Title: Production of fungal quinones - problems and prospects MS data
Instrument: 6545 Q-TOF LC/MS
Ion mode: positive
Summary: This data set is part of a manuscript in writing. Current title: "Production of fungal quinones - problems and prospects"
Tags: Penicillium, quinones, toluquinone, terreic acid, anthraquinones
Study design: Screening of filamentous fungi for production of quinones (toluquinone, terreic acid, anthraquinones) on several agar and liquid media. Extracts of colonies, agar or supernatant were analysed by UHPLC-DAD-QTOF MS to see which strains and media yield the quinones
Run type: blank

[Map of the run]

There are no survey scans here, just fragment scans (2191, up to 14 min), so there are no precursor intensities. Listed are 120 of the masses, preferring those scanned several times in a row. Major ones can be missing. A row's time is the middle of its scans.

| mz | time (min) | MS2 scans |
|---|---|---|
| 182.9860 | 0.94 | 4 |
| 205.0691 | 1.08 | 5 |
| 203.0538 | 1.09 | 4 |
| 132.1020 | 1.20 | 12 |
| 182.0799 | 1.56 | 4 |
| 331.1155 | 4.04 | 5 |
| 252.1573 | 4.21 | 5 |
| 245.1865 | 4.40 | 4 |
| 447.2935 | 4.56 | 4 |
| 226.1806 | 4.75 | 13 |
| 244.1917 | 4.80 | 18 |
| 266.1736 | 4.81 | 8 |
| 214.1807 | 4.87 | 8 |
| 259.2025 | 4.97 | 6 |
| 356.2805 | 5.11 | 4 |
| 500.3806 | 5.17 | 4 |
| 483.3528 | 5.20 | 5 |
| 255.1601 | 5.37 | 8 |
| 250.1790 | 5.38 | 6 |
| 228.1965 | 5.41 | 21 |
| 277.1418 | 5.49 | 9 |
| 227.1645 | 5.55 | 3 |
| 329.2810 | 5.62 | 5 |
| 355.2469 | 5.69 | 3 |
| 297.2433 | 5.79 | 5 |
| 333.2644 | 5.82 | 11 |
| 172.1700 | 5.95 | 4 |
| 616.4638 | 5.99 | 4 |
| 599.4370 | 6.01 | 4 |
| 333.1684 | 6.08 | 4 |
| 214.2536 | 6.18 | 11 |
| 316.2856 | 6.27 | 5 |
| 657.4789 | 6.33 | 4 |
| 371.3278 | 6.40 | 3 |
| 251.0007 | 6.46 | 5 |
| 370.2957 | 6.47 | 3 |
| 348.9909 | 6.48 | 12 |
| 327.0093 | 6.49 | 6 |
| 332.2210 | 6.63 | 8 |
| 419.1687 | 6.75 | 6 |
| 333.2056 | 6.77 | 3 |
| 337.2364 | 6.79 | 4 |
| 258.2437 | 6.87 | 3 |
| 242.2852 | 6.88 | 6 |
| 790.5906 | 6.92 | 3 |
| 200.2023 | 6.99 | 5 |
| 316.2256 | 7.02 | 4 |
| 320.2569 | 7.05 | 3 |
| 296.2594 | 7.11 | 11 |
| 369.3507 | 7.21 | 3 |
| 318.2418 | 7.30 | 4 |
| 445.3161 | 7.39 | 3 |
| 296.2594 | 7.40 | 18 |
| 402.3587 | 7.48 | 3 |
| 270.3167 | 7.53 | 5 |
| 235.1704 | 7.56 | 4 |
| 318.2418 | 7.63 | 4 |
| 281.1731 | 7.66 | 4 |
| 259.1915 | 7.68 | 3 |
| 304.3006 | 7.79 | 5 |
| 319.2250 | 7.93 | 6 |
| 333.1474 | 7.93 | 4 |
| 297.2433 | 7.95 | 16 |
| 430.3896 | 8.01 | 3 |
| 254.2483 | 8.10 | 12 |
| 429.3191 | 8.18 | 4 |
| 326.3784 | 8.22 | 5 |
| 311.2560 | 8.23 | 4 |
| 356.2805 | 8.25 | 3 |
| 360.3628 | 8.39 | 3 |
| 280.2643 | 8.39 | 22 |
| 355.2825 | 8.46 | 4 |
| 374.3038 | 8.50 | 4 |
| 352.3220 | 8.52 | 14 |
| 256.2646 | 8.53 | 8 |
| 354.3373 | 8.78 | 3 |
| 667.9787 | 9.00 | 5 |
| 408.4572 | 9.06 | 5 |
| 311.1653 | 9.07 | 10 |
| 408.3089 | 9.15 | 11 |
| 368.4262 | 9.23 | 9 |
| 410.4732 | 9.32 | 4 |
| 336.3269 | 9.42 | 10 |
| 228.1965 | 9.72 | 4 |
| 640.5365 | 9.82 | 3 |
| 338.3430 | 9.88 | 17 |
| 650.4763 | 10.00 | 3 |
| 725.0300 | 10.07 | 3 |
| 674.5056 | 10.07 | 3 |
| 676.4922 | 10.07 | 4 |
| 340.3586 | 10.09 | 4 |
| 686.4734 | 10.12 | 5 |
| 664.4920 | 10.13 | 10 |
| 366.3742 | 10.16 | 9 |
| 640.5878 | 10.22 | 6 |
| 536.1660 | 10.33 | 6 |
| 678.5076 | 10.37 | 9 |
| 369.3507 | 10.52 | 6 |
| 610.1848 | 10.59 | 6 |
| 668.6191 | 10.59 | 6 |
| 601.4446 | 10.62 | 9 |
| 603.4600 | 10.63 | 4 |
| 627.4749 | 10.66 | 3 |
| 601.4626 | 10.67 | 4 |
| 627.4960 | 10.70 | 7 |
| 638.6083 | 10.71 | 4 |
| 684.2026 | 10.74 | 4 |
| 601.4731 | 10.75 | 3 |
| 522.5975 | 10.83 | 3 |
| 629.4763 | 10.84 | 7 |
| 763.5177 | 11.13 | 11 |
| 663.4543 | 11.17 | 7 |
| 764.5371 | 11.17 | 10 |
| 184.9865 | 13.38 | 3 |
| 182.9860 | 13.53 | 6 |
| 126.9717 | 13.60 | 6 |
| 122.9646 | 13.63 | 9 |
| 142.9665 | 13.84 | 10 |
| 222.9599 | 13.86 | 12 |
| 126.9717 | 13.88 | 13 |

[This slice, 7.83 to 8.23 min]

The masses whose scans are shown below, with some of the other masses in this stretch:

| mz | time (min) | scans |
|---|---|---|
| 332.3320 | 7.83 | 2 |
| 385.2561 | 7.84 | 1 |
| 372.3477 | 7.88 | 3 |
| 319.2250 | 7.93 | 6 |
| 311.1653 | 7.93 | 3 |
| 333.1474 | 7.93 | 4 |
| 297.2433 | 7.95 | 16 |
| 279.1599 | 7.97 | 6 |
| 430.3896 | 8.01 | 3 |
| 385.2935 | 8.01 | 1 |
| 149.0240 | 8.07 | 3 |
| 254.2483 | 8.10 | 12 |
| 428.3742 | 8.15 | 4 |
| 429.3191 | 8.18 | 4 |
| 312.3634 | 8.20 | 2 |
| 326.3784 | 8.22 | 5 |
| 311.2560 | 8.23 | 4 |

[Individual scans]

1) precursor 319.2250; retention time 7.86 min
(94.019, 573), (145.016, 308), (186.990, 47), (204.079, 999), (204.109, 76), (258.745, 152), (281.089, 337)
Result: Ion formula C18H32NaO3+; adduct and structure open. This ion alone may not settle the call. Much of the strong signal is not assigned to this ion.

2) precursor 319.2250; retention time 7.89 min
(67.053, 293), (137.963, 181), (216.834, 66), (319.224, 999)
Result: Ion formula probably C18H32NaO3+. Estimated probability 0.51.

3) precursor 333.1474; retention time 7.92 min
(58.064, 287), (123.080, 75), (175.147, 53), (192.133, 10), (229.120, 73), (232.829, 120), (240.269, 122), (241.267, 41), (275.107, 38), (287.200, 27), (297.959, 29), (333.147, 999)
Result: Ion formula probably C20H22NaO3+. A better scan would help confirm this.

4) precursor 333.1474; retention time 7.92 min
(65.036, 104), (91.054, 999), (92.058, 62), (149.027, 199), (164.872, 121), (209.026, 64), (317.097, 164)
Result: [M+Na]+ of C20H22O3; best candidate, uncertain: Avobenzone, COc1ccc(C(=O)CC(=O)c2ccc(C(C)(C)C)cc2)cc1. Estimated probability 0.56.
Ranked candidates for C20H22O3 [M+Na]+:
Avobenzone, COc1ccc(C(=O)CC(=O)c2ccc(C(C)(C)C)cc2)cc1, p=0.56
something else, p=0.44

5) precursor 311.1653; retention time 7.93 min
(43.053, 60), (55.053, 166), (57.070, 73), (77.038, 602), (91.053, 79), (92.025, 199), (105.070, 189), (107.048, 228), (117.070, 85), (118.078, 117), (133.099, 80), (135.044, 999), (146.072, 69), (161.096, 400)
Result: Appears at about the same time as scan 4, and the two masses fit one molecule, C20H22O3, as [M+Na]+ there and [M+H]+ here. Fragment formulas: 161.096 C11H13O+, 135.044 C8H7O2+, 77.038 C6H5+. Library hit: Avobenzone; C20H22O3; [M+H]+; COc1ccc(C(=O)CC(=O)c2ccc(C(C)(C)C)cc2)cc1. Stereochemistry is not determined. Compound class: Phenylpropanoids and polyketides > Linear 1,3-diarylpropanoids.

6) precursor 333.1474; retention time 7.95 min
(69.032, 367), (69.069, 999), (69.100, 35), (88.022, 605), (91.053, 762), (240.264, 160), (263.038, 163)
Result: Comes out with scan 5, and together they fit one molecule, C20H22O3, as [M+H]+ there and [M+Na]+ here. The ion is then C20H22NaO3+.

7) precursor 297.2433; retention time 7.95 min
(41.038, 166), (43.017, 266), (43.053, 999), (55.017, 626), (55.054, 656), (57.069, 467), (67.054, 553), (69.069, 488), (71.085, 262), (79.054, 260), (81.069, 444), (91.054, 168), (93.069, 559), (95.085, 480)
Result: Tentatively the lipid FA 18:2;O (C18H32O3, [M+H]+). Estimated probability 0.64.

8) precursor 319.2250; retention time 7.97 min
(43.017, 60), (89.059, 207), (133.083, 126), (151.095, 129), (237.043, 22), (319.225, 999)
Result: Appears at about the same time as scan 7, and the two masses fit one molecule, C18H32O3, as [M+H]+ there and [M+Na]+ here. The ion is then C18H32NaO3+.

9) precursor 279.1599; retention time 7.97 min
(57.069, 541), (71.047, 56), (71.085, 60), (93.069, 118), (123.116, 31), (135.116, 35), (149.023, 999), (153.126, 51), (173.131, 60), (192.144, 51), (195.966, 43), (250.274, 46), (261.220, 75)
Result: Peaks explained: 149.023 C8H5O3+, 93.069 C7H9+, 57.069 C4H9+. C16H23O4+; most likely C16H22O4 as [M+H]+. No structure assigned. Estimated probability 0.95. Class: Benzene and substituted derivatives.

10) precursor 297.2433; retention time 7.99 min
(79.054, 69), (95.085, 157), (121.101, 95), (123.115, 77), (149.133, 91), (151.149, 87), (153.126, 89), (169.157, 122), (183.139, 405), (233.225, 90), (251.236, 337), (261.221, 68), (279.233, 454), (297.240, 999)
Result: Assigned ions: 251.236 C17H31O+, 233.225 C17H29+, 153.126 C10H17O+, 121.101 C9H13+, 95.085 C7H11+, 79.054 C6H7+. C18H33O3+; most likely C18H32O3 as [M+H]+. No structure assigned.

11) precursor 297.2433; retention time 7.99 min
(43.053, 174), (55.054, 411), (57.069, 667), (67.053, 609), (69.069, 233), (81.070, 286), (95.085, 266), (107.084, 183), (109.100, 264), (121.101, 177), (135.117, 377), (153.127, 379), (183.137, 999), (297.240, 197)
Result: Fragment formulas: 183.137 C11H19O2+, 57.069 C4H9+. Ion formula C18H33O3+; adduct and structure open. Estimated probability 1.00.

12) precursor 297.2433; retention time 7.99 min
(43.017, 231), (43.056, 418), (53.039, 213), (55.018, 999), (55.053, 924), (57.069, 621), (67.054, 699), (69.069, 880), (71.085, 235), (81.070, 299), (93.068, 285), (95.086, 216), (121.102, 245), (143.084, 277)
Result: Fragments: 55.053 C4H7+, 55.018 C3H3O+. Tentatively the lipid FA 18:2;O (C18H32O3, [M+H]+). Estimated probability 0.64.

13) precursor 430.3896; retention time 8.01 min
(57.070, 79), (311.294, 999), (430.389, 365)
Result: Ion formula C25H52NO4+; adduct and structure open. Estimated probability 0.93. Class: Fatty Acyls.
Ranked candidates for C25H52NO4 [M]+:
bis(2-hydroxyethyl)-methyl-(2-octadecanoyloxyethyl)azanium, CCCCCCCCCCCCCCCCCC(=O)OCC[N+](C)(CCO)CCO, p=0.36
something else, p=0.64

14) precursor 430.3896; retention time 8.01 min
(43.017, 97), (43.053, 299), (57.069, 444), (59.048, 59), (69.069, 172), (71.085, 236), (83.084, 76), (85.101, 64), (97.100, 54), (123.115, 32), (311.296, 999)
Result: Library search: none. No confident formula. Fragments with one fitting formula: 85.101 C6H13+, 71.085 C5H11+, 69.069 C5H9+, 57.069 C4H9+, 43.053 C3H7+.

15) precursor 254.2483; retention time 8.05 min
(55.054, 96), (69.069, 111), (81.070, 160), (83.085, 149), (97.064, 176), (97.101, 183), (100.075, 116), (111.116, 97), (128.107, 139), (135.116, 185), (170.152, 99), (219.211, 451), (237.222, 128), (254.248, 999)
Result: Fragments: 219.211 C16H27+, 135.116 C10H15+, 97.101 C7H13+, 97.064 C6H9O+, 83.085 C6H11+, 81.070 C6H9+. C16H32NO+; most likely C16H31NO as [M+H]+. No structure assigned. Estimated probability 0.85. Class: Fatty Acyls.

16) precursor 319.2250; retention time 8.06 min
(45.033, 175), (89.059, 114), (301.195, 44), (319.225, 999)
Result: Appears at about the same time as scan 7, and the two masses fit one molecule, C18H32O3, as [M+H]+ there and [M+Na]+ here. That would make the ion C18H32NaO3+.

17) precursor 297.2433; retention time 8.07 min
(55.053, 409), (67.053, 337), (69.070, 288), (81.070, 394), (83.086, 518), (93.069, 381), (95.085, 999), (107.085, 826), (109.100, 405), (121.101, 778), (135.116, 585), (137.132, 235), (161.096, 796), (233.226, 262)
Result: Ion formula C18H33O3+; adduct and structure open. A better scan would help confirm this. Estimated probability 0.98.

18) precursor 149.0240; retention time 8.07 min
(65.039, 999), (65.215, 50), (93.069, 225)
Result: Ion formula C8H5O3+; adduct and structure open. Estimated probability 1.00.

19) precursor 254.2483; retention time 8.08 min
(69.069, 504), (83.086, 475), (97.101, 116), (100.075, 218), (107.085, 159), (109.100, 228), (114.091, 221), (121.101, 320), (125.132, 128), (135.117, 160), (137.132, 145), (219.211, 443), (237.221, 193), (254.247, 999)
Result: Peaks explained: 219.211 C16H27+, 83.086 C6H11+, 69.069 C5H9+. C16H32NO+; most likely C16H31NO as [M+H]+. No structure assigned. Estimated probability 0.72. Class: Fatty Acyls.

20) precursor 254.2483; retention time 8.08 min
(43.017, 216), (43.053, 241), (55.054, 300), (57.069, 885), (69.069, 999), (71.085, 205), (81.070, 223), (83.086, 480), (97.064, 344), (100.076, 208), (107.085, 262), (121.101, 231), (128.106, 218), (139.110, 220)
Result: Peaks explained: 69.069 C5H9+, 57.069 C4H9+. Ion formula probably C16H32NO+. Estimated probability 0.88.

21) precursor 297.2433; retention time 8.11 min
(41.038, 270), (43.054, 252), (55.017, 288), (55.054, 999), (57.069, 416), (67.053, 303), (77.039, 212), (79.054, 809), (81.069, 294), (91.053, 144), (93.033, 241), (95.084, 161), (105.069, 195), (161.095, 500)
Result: Fragments: 161.095 C11H13O+, 81.069 C6H9+, 79.054 C6H7+, 67.053 C5H7+, 57.069 C4H9+, 55.054 C4H7+. C18H33O3+; most likely C18H32O3 as [M+H]+. No structure assigned. Estimated probability 0.77.

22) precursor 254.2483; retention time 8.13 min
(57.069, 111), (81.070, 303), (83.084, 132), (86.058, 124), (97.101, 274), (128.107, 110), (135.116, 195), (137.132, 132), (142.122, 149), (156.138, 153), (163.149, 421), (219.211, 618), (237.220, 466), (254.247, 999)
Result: Assigned product ions: 237.220 C16H29O+, 219.211 C16H27+, 97.101 C7H13+, 81.070 C6H9+. Tentatively the lipid FA 16:1 amide (C16H31NO, [M+H]+). Estimated probability 0.53.

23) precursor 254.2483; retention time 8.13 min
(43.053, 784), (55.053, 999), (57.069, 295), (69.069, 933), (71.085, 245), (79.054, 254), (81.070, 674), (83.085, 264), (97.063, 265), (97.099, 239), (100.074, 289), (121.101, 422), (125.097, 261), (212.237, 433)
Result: Fragments: 212.237 C14H30N+, 121.101 C9H13+, 81.070 C6H9+, 69.069 C5H9+, 57.069 C4H9+, 55.053 C4H7+. Tentatively the lipid FA 16:1 amide (C16H31NO, [M+H]+). Estimated probability 0.63.

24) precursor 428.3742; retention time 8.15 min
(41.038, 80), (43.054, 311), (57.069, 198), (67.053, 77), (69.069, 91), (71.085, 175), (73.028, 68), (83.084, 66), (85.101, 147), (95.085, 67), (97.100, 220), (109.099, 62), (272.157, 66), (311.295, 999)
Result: Fragments: 97.100 C7H13+, 85.101 C6H13+, 71.085 C5H11+, 69.069 C5H9+, 57.069 C4H9+, 43.054 C3H7+. Ion formula probably C25H50NO4+. Estimated probability 0.85.

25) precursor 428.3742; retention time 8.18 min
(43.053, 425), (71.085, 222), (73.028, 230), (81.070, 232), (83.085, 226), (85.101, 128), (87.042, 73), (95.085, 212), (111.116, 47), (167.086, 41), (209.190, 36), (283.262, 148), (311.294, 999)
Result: Assigned product ions: 311.294 C20H39O2+, 43.053 C3H7+. Ion formula probably C25H50NO4+. Estimated probability 0.70.

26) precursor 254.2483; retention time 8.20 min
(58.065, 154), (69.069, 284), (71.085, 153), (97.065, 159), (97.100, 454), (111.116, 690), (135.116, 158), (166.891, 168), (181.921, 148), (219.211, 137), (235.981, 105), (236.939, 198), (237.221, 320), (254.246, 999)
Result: Assigned ions: 237.221 C16H29O+, 111.116 C8H15+, 69.069 C5H9+. Tentatively the lipid FA 16:1 amide (C16H31NO, [M+H]+). Estimated probability 0.55.

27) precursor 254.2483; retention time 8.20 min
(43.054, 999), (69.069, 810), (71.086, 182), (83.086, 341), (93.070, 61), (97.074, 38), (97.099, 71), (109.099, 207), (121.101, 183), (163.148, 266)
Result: Fragments: 69.069 C5H9+, 43.054 C3H7+. Ion formula probably C16H32NO+. Estimated probability 0.84.

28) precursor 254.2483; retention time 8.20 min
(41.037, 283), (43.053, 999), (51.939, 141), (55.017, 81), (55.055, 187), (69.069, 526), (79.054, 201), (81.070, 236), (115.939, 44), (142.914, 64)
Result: Ion formula C16H32NO+; adduct and structure open. A better scan would help confirm this.

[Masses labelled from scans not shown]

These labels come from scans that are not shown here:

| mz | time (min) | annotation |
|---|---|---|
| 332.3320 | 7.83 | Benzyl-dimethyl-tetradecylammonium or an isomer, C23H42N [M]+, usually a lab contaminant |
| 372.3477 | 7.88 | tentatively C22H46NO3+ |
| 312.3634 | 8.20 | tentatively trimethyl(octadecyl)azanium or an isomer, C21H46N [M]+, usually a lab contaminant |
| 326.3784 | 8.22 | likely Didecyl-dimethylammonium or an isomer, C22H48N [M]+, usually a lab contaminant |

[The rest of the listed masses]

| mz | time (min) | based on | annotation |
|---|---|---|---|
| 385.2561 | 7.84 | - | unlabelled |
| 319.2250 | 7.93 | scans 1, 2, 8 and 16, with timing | probably [M+Na]+ of the molecule that gives 297.2433 (tentatively FA 18:2;O) |
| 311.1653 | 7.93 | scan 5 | putatively Avobenzone, C20H22O3 [M+H]+ |
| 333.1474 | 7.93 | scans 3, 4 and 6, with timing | probably [M+Na]+ of the molecule that gives 311.1653 (putatively Avobenzone) |
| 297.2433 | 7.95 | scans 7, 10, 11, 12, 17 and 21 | tentatively FA 18:2;O, C18H32O3 [M+H]+ |
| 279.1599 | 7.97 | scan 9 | probably C16H22O4 [M+H]+ |
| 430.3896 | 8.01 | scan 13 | C25H52NO4+ |
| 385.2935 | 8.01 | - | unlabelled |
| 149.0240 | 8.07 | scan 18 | C8H5O3+ |
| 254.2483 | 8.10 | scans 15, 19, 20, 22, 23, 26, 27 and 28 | tentatively FA 16:1 amide, C16H31NO [M+H]+ |
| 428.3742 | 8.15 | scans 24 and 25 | tentatively C25H50NO4+ |
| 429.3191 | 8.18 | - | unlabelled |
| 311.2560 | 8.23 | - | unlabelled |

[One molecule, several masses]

- At 7.93 min, 2 masses probably come from one molecule, putatively Avobenzone (C20H22O3): 311.1653 [M+H]+ and 333.1474 [M+Na]+.
- At 7.95 min, 2 masses probably come from one molecule, tentatively FA 18:2;O (C18H32O3): 297.2433 [M+H]+ and 319.2250 [M+Na]+.